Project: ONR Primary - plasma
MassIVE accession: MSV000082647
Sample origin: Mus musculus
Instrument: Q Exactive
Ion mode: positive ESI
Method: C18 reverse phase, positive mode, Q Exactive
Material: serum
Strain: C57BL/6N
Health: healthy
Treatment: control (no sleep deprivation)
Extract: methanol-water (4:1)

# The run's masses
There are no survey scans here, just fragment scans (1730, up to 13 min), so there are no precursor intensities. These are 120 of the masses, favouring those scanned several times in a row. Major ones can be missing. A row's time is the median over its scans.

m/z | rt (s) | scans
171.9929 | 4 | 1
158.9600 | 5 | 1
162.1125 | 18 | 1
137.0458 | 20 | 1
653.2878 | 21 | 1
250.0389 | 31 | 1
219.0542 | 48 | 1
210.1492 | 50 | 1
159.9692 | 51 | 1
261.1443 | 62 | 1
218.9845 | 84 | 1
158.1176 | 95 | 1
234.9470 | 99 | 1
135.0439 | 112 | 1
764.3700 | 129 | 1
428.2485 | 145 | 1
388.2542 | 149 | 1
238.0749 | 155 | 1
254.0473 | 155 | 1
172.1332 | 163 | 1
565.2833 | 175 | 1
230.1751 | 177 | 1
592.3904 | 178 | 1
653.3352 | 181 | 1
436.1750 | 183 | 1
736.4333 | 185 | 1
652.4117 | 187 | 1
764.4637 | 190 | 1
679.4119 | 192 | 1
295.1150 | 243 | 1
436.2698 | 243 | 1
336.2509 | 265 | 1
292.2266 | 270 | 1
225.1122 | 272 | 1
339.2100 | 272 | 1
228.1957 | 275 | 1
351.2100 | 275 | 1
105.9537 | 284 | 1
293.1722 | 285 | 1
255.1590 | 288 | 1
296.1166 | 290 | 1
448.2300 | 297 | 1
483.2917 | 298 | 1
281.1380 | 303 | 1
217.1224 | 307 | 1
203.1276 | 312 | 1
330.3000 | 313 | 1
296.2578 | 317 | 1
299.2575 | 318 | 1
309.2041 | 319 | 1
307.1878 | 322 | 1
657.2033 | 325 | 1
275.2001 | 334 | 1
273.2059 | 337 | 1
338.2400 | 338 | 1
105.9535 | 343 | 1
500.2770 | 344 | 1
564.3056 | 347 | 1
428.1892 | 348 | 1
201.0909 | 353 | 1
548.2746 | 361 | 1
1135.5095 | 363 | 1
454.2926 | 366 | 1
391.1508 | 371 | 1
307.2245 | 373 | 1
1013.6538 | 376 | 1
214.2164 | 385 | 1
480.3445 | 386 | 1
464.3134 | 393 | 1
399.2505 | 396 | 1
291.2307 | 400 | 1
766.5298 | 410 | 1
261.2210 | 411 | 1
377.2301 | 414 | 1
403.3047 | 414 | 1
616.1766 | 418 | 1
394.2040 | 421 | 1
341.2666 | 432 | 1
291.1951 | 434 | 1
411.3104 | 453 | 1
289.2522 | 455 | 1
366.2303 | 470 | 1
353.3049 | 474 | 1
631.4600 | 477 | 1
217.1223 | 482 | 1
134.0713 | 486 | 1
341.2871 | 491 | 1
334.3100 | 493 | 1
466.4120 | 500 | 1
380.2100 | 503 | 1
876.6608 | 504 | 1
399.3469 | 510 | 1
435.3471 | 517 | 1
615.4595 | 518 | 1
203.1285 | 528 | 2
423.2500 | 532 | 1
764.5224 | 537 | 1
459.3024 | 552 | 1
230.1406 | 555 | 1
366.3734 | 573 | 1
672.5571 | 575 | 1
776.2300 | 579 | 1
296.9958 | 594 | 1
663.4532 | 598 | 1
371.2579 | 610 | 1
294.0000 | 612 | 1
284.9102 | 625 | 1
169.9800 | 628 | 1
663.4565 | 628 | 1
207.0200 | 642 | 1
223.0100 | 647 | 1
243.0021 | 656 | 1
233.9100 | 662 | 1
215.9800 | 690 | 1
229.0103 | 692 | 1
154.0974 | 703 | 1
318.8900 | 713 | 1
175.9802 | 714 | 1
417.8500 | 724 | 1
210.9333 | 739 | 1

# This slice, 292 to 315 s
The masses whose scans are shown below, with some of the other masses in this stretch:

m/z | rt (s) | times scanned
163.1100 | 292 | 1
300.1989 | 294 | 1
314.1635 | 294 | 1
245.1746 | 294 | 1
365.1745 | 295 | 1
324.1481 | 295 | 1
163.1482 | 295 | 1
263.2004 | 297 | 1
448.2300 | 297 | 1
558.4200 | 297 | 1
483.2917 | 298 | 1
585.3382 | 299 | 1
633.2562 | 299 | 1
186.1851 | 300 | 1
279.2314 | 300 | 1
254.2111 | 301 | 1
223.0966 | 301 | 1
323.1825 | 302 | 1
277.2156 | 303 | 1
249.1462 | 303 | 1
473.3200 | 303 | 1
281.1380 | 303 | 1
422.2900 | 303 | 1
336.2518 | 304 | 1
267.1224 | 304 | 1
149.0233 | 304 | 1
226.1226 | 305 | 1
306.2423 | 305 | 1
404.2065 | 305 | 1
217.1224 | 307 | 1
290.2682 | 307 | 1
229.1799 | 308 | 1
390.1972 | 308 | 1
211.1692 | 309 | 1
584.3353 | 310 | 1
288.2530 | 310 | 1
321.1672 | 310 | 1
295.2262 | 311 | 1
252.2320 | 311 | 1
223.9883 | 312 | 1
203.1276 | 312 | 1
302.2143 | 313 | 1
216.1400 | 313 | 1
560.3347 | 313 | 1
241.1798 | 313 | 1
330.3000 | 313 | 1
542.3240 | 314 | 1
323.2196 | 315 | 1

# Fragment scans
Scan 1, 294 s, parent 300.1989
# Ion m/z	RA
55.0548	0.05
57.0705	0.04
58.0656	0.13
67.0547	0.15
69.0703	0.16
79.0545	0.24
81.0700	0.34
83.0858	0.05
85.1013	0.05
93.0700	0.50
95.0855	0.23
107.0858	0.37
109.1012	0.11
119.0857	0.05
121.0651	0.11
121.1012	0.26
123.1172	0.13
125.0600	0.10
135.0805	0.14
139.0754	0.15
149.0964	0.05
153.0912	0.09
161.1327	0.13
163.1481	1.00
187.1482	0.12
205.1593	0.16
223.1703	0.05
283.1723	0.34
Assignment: The ion is C16H30NO2S+. (p = 0.93).
Peak formulas, by exact mass: 283.1723 C16H27O2S+; 223.1703 C14H23O2+; 205.1593 C14H21O+; 187.1482 C14H19+; 163.1481 C12H19+; 161.1327 C12H17+; 153.0912 C9H13O2+; 149.0964 C10H13O+; 139.0754 C8H11O2+; 135.0805 C9H11O+; 125.0600 C7H9O2+; 123.1172 C9H15+; 121.1012 C9H13+; 121.0651 C8H9O+; 119.0857 C9H11+; 109.1012 C8H13+; 107.0858 C8H11+; 95.0855 C7H11+; 93.0700 C7H9+; 85.1013 C6H13+; 83.0858 C6H11+; 81.0700 C6H9+; 79.0545 C6H7+; 69.0703 C5H9+; 67.0547 C5H7+; 58.0656 C3H8N+; 57.0705 C4H9+; 55.0548 C4H7+

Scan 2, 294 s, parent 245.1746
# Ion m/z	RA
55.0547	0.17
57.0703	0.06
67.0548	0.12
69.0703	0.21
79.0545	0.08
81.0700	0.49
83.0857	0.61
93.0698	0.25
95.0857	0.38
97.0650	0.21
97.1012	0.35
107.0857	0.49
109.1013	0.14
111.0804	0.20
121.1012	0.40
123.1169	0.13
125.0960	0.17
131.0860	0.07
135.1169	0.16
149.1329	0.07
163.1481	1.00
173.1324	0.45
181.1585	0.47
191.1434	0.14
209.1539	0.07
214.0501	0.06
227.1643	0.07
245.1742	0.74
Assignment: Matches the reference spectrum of Brassylic acid. Formula C13H24O4, ion [M+H]+, structure O=C(O)CCCCCCCCCCCC(=O)O. Shorthand FA 13:1;O2. Chain, branch and double-bond positions are not determined.
Peak formulas, by exact mass: 245.1742 C13H25O4+ precursor; 227.1643 C13H23O3+; 209.1539 C13H21O2+; 191.1434 C13H19O+; 181.1585 C12H21O+; 173.1324 C13H17+; 163.1481 C12H19+; 149.1329 C11H17+; 135.1169 C10H15+; 131.0860 C10H11+; 125.0960 C8H13O+; 123.1169 C9H15+; 121.1012 C9H13+; 111.0804 C7H11O+; 109.1013 C8H13+; 107.0857 C8H11+; 97.1012 C7H13+; 97.0650 C6H9O+; 95.0857 C7H11+; 93.0698 C7H9+; 83.0857 C6H11+; 81.0700 C6H9+; 79.0545 C6H7+; 69.0703 C5H9+; 67.0548 C5H7+; 57.0703 C4H9+; 55.0547 C4H7+

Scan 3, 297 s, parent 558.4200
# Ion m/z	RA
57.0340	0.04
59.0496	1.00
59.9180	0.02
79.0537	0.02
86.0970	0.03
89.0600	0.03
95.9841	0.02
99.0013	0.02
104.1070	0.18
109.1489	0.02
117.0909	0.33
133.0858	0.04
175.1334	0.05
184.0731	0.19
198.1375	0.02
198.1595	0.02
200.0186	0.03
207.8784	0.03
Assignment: [M+NH4]+ of C27H56O10: PPG (9), CC(O)COC(C)COC(C)COC(C)COC(C)COC(C)COC(C)COC(C)COC(C)CO. (p = 0.91).
Peak formulas, by exact mass: 175.1334 C9H19O3+; 117.0909 C6H13O2+; 59.0496 C3H7O+
Chance of each structure for C27H56O10 [M+NH4]+: PPG (9), CC(O)COC(C)COC(C)COC(C)COC(C)COC(C)COC(C)COC(C)COC(C)CO: 0.91; something else: 0.09

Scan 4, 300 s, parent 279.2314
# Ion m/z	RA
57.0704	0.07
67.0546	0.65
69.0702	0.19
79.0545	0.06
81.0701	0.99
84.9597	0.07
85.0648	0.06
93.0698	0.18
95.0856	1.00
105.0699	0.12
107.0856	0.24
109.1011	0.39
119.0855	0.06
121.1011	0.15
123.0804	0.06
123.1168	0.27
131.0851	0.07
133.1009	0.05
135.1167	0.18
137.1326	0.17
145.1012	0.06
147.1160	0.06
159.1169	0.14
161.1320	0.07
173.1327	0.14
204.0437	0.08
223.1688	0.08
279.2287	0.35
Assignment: The ion is C18H31O2+. (p = 1.00).
Peak formulas, by exact mass: 279.2287 C18H31O2+ precursor; 223.1688 C14H23O2+; 161.1320 C12H17+; 147.1160 C11H15+; 145.1012 C11H13+; 137.1326 C10H17+; 135.1167 C10H15+; 133.1009 C10H13+; 131.0851 C10H11+; 123.1168 C9H15+; 123.0804 C8H11O+; 121.1011 C9H13+; 119.0855 C9H11+; 109.1011 C8H13+; 107.0856 C8H11+; 105.0699 C8H9+; 95.0856 C7H11+; 93.0698 C7H9+; 85.0648 C5H9O+; 81.0701 C6H9+; 79.0545 C6H7+; 69.0702 C5H9+; 67.0546 C5H7+; 57.0704 C4H9+

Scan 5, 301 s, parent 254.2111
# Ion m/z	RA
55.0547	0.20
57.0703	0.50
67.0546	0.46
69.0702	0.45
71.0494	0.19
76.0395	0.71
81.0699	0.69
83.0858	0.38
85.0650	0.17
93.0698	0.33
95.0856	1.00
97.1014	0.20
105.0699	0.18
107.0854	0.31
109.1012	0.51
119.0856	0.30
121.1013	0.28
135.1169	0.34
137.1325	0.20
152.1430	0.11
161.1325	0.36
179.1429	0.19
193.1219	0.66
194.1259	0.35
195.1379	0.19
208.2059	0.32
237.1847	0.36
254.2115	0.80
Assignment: The ion is C15H28NO2+. (p = 0.93).
Peak formulas, by exact mass: 254.2115 C15H28NO2+ precursor; 237.1847 C15H25O2+; 208.2059 C14H26N+; 195.1379 C12H19O2+; 179.1429 C12H19O+; 161.1325 C12H17+; 152.1430 C10H18N+; 137.1325 C10H17+; 135.1169 C10H15+; 121.1013 C9H13+; 119.0856 C9H11+; 109.1012 C8H13+; 107.0854 C8H11+; 105.0699 C8H9+; 97.1014 C7H13+; 95.0856 C7H11+; 93.0698 C7H9+; 85.0650 C5H9O+; 83.0858 C6H11+; 81.0699 C6H9+; 76.0395 C2H6NO2+; 71.0494 C4H7O+; 69.0702 C5H9+; 67.0546 C5H7+; 57.0703 C4H9+; 55.0547 C4H7+

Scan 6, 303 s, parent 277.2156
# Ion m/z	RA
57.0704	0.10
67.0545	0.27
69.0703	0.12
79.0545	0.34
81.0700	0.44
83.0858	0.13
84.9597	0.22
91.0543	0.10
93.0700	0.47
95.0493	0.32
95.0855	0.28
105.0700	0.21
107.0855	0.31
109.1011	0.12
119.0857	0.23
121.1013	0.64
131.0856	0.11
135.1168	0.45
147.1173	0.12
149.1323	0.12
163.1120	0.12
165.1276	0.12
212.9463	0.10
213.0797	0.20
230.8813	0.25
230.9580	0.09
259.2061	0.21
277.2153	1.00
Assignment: Tentative: FA 18:3;O (C18H30O3, [M+H-H2O]+).
Peak formulas, by exact mass: 277.2153 C18H29O2+ precursor; 259.2061 C18H27O+; 149.1323 C11H17+; 147.1173 C11H15+; 135.1168 C10H15+; 131.0856 C10H11+; 121.1013 C9H13+; 119.0857 C9H11+; 109.1011 C8H13+; 107.0855 C8H11+; 105.0700 C8H9+; 95.0855 C7H11+; 95.0493 C6H7O+; 93.0700 C7H9+; 91.0543 C7H7+; 83.0858 C6H11+; 81.0700 C6H9+; 79.0545 C6H7+; 69.0703 C5H9+; 67.0545 C5H7+; 57.0704 C4H9+

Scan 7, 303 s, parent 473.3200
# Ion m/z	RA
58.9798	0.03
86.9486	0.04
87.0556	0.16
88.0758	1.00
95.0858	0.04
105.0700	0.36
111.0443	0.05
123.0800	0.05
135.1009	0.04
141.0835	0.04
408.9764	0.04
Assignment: By mass alone: 105.0700 C8H9+, 88.0758 C4H10NO+, 87.0556 C3H7N2O+.

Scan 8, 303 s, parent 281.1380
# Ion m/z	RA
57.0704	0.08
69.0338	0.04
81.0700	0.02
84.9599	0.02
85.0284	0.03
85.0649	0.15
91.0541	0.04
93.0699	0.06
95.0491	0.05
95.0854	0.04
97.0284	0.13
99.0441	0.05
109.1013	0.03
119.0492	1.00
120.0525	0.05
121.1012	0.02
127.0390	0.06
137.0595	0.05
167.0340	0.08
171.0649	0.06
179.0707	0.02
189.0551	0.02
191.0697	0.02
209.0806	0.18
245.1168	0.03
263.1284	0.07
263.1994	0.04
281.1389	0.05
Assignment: The ion is C15H21O5+. (p = 0.99).
Peak formulas, by exact mass: 281.1389 C15H21O5+ precursor; 263.1284 C15H19O4+; 209.0806 C11H13O4+; 171.0649 C8H11O4+; 167.0340 C8H7O4+; 137.0595 C8H9O2+; 127.0390 C6H7O3+; 119.0492 C8H7O+; 99.0441 C5H7O2+; 97.0284 C5H5O2+; 95.0491 C6H7O+; 93.0699 C7H9+; 91.0541 C7H7+; 85.0649 C5H9O+; 57.0704 C4H9+

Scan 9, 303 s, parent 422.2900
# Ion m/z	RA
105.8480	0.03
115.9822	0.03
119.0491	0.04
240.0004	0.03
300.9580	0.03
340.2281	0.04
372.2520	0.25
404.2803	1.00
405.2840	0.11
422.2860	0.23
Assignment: C24H40NO5+; most likely C24H39NO5 as [M+H]+. No structure assigned. (p = 0.99).
Peak formulas, by exact mass: 422.2860 C24H40NO5+ precursor; 404.2803 C24H38NO4+; 340.2281 C22H30NO2+

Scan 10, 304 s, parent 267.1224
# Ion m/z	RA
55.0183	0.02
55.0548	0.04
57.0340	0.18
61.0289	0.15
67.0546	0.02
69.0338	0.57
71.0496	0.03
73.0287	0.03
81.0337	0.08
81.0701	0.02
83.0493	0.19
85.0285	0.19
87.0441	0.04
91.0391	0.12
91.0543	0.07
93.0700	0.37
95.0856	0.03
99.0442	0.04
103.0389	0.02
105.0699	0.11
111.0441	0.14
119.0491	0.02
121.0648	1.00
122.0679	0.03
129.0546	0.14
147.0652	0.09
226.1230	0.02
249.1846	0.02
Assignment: The ion is C14H19O5+. (p = 1.00).
Peak formulas, by exact mass: 147.0652 C6H11O4+; 129.0546 C6H9O3+; 121.0648 C8H9O+; 111.0441 C6H7O2+; 105.0699 C8H9+; 99.0442 C5H7O2+; 93.0700 C7H9+; 91.0543 C7H7+; 91.0391 C3H7O3+; 85.0285 C4H5O2+; 83.0493 C5H7O+; 81.0337 C5H5O+; 69.0338 C4H5O+; 61.0289 C2H5O2+; 57.0340 C3H5O+
Chance of each structure for C14H20O6 [M+H-H2O]+: Cc1ccc(C2OC(CO)C(O)C(C(O)CO)O2)cc1: 0.06; Cc1ccc(C2OCC(O)C(C(O)C(O)CO)O2)cc1: 0.06; something else: 0.88

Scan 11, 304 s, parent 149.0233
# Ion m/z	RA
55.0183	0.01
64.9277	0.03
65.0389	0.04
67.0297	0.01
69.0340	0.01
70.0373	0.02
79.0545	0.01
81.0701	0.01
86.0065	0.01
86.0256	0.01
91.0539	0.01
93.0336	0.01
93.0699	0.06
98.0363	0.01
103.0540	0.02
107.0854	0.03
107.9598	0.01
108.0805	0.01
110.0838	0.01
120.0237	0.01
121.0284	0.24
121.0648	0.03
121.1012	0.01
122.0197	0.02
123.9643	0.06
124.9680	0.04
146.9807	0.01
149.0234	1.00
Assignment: The ion is C8H5O3+. (p = 0.98).
Peak formulas, by exact mass: 149.0234 C8H5O3+ precursor; 121.0284 C7H5O2+; 65.0389 C5H5+

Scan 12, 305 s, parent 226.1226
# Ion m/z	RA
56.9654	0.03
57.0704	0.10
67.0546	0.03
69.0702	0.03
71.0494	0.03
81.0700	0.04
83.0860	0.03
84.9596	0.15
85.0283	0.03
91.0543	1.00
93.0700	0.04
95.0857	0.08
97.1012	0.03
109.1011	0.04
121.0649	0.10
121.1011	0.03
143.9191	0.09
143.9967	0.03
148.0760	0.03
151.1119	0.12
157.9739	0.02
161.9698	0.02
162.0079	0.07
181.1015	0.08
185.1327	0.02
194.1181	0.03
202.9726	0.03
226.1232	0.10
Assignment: The ion is C15H16NO+. (p = 1.00).
Peak formulas, by exact mass: 226.1232 C15H16NO+ precursor; 181.1015 C14H13+; 121.0649 C8H9O+; 95.0857 C7H11+; 93.0700 C7H9+; 91.0543 C7H7+; 57.0704 C4H9+

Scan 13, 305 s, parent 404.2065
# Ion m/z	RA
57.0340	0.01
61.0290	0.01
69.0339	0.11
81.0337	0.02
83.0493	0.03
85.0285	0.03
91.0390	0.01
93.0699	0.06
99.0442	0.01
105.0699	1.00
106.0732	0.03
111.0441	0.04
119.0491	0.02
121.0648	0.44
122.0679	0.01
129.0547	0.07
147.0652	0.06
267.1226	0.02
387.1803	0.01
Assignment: C22H30NO6+; most likely C22H26O6 as [M+NH4]+. No structure assigned. (p = 0.98).
Peak formulas, by exact mass: 147.0652 C6H11O4+; 129.0547 C6H9O3+; 121.0648 C8H9O+; 105.0699 C8H9+; 93.0699 C7H9+; 69.0339 C4H5O+
Chance of each structure for C22H26O6 [M+NH4]+: Cc1ccc(C2OC3COC(c4ccc(C)cc4)OC3C(C(O)CO)O2)cc1: 0.47; Cc1ccc(C2OCC(C(O)C(O)C3COC(c4ccc(C)cc4)O3)O2)cc1: 0.09; Cc1ccccc1C1OC2COC(c3ccccc3C)OC2C(C(O)CO)O1: 0.04; Cc1ccc(C2OCC(C3OC(c4ccc(C)cc4)OC3C(O)CO)O2)cc1: 0.03; something else: 0.37

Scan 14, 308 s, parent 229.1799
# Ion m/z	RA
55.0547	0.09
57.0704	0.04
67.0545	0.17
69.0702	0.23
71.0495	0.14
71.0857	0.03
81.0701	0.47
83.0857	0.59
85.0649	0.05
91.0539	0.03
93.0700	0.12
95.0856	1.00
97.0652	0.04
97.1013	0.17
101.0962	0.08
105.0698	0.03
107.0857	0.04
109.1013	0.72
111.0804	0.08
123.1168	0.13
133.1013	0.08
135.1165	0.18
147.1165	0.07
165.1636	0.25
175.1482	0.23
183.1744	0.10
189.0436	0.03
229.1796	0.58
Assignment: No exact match. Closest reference: Dodecanedioic acid, O=C(O)CCCCCCCCCCC(=O)O ([M+H-H2O]+ 213.1485), shifted by +16.0313 (+CH4). That gives C13H25O3+. The formula is firmer than the structure.
Peak formulas, by exact mass: 229.1796 C13H25O3+ precursor; 183.1744 C12H23O+; 175.1482 C13H19+; 165.1636 C12H21+; 147.1165 C11H15+; 135.1165 C10H15+; 133.1013 C10H13+; 123.1168 C9H15+; 111.0804 C7H11O+; 109.1013 C8H13+; 107.0857 C8H11+; 105.0698 C8H9+; 101.0962 C6H13O+; 97.1013 C7H13+; 97.0652 C6H9O+; 95.0856 C7H11+; 93.0700 C7H9+; 91.0539 C7H7+; 85.0649 C5H9O+; 83.0857 C6H11+; 81.0701 C6H9+; 71.0857 C5H11+; 71.0495 C4H7O+; 69.0702 C5H9+; 67.0545 C5H7+; 57.0704 C4H9+; 55.0547 C4H7+

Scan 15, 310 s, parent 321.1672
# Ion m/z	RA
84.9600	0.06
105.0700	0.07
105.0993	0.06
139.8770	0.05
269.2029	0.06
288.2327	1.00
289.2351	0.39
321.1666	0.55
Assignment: Best ion formula, uncertain: C16H26NaO5+. Another ion of the same compound would help confirm this.

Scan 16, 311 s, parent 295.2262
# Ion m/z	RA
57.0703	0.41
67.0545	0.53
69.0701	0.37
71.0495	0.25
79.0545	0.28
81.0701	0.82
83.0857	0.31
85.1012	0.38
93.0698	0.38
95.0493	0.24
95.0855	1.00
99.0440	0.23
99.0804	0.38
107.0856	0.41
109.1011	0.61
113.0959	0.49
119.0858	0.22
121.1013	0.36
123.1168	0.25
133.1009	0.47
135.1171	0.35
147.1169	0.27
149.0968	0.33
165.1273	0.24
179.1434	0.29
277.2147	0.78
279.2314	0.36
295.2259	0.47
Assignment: The ion is C18H31O3+. (p = 1.00).
Peak formulas, by exact mass: 295.2259 C18H31O3+ precursor; 179.1434 C12H19O+; 165.1273 C11H17O+; 149.0968 C10H13O+; 147.1169 C11H15+; 135.1171 C10H15+; 133.1009 C10H13+; 123.1168 C9H15+; 121.1013 C9H13+; 119.0858 C9H11+; 113.0959 C7H13O+; 109.1011 C8H13+; 107.0856 C8H11+; 99.0804 C6H11O+; 99.0440 C5H7O2+; 95.0855 C7H11+; 95.0493 C6H7O+; 93.0698 C7H9+; 85.1012 C6H13+; 83.0857 C6H11+; 81.0701 C6H9+; 79.0545 C6H7+; 71.0495 C4H7O+; 69.0701 C5H9+; 67.0545 C5H7+; 57.0703 C4H9+

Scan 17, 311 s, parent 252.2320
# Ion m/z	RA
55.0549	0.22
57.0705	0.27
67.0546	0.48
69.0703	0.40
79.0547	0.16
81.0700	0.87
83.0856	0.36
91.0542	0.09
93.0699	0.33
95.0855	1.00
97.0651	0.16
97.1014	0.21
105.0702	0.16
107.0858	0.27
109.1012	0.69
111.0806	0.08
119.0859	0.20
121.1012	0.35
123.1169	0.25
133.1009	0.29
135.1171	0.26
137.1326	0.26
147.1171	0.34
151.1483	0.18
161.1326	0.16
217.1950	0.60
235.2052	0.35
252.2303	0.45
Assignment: The ion is C16H30NO+. (p = 1.00).
Peak formulas, by exact mass: 252.2303 C16H30NO+ precursor; 235.2052 C16H27O+; 217.1950 C16H25+; 151.1483 C11H19+; 137.1326 C10H17+; 135.1171 C10H15+; 133.1009 C10H13+; 123.1169 C9H15+; 121.1012 C9H13+; 119.0859 C9H11+; 111.0806 C7H11O+; 109.1012 C8H13+; 107.0858 C8H11+; 105.0702 C8H9+; 97.1014 C7H13+; 97.0651 C6H9O+; 95.0855 C7H11+; 93.0699 C7H9+; 91.0542 C7H7+; 83.0856 C6H11+; 81.0700 C6H9+; 79.0547 C6H7+; 69.0703 C5H9+; 67.0546 C5H7+; 57.0705 C4H9+; 55.0549 C4H7+

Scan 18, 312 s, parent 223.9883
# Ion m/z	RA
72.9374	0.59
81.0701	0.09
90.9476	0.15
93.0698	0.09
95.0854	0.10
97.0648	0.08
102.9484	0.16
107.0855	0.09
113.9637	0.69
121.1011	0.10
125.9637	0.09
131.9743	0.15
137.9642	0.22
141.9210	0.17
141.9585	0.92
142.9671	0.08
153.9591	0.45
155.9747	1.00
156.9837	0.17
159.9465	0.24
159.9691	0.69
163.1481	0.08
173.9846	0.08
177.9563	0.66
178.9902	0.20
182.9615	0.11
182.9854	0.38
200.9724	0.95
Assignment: Likely inorganic or metal-containing ion. (p = 0.80)

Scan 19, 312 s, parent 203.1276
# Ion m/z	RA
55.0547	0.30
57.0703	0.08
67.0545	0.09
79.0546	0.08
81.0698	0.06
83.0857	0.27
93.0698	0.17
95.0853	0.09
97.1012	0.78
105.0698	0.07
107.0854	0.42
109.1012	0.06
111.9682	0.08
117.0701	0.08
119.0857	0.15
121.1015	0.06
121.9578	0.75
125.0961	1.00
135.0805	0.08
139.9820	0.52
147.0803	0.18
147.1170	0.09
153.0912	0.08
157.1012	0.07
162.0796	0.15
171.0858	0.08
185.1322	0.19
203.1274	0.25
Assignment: C10H19O4+; most likely C10H18O4 as [M+H]+. No structure assigned. (p = 0.98).
Peak formulas, by exact mass: 203.1274 C10H19O4+ precursor; 153.0912 C9H13O2+; 135.0805 C9H11O+; 125.0961 C8H13O+; 121.1015 C9H13+; 119.0857 C9H11+; 117.0701 C9H9+; 109.1012 C8H13+; 107.0854 C8H11+; 105.0698 C8H9+; 97.1012 C7H13+; 95.0853 C7H11+; 93.0698 C7H9+; 83.0857 C6H11+; 81.0698 C6H9+; 79.0546 C6H7+; 67.0545 C5H7+; 57.0703 C4H9+; 55.0547 C4H7+
Chance of each structure for C10H18O4 [M+H]+: COC(=O)CCCCCCCC(=O)O: 0.46; Sebacic acid, O=C(O)CCCCCCCCC(=O)O: 0.21; something else: 0.33

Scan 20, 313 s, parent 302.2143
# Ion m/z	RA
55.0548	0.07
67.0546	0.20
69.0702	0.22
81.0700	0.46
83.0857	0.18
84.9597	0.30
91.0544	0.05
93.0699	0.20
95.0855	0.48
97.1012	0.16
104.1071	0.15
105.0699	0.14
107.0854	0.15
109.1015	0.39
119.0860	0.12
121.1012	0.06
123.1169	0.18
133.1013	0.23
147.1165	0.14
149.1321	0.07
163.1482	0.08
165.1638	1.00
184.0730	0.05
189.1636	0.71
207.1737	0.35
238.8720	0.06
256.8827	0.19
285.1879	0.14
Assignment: Best ion formula, uncertain: C16H32NO2S+. (p = 0.81).
Peak formulas, by exact mass: 285.1879 C16H29O2S+; 207.1737 C14H23O+; 189.1636 C14H21+; 165.1638 C12H21+; 163.1482 C12H19+; 149.1321 C11H17+; 147.1165 C11H15+; 133.1013 C10H13+; 123.1169 C9H15+; 121.1012 C9H13+; 119.0860 C9H11+; 109.1015 C8H13+; 107.0854 C8H11+; 105.0699 C8H9+; 104.1071 C5H14NO+; 97.1012 C7H13+; 95.0855 C7H11+; 93.0699 C7H9+; 91.0544 C7H7+; 83.0857 C6H11+; 81.0700 C6H9+; 69.0702 C5H9+; 67.0546 C5H7+; 55.0548 C4H7+

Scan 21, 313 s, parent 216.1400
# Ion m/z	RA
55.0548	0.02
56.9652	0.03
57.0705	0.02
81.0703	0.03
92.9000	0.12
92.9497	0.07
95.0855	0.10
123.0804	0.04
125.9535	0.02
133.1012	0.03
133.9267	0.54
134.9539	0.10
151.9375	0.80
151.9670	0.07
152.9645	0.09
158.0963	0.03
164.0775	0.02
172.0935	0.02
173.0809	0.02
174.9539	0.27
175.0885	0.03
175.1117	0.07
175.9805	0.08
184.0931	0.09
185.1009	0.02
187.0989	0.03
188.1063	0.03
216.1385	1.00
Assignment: By mass alone: 123.0804 C8H11O+, 95.0855 C7H11+.

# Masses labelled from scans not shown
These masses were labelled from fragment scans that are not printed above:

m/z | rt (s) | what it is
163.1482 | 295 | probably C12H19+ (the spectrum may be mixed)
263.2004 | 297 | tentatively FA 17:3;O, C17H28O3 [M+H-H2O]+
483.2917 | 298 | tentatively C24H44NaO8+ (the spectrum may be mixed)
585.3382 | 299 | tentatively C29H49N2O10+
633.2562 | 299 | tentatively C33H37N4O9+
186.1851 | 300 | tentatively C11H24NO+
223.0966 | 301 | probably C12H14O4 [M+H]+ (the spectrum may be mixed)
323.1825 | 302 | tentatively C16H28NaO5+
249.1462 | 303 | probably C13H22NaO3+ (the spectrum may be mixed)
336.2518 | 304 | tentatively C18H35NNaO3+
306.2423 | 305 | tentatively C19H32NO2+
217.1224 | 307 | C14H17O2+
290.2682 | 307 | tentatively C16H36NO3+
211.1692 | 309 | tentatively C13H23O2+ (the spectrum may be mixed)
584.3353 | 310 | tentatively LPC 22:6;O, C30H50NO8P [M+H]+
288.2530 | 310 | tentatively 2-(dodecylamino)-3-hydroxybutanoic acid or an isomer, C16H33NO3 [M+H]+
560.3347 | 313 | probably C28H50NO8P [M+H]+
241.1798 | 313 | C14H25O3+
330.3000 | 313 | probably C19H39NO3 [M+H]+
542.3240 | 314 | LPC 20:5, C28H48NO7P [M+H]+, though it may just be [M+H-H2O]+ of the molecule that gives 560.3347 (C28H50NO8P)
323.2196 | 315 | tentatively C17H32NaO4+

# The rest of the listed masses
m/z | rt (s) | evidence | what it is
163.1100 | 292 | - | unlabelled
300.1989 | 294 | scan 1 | C16H30NO2S+
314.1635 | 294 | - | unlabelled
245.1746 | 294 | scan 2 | putatively Brassylic acid or an isomer, C13H24O4 [M+H]+, usually a lab contaminant
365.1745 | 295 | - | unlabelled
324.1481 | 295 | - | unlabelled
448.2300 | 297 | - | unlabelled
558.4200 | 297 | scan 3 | PPG (9), C27H56O10 [M+NH4]+, usually a lab contaminant
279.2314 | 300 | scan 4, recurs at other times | C18H31O2+ (perhaps background, or a peak's tail)
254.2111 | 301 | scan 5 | C15H28NO2+
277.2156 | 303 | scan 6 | tentatively FA 18:3;O or an isomer, C18H30O3 [M+H-H2O]+
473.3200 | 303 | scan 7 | unlabelled
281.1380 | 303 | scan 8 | C15H21O5+
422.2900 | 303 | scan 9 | probably C24H39NO5 [M+H]+
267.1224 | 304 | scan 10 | C14H19O5+
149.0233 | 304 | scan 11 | C8H5O3+
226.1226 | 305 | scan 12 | C15H16NO+
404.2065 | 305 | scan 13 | probably C22H26O6 [M+NH4]+
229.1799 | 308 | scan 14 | C13H25O3+
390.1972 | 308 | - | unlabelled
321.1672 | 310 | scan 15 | tentatively C16H26NaO5+
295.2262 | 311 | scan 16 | C18H31O3+
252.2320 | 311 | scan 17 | C16H30NO+
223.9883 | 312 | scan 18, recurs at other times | probably an inorganic or metal-containing ion (perhaps background, or a peak's tail)
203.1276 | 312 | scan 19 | probably C10H18O4 [M+H]+
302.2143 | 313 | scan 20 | tentatively C16H32NO2S+
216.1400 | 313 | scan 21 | unlabelled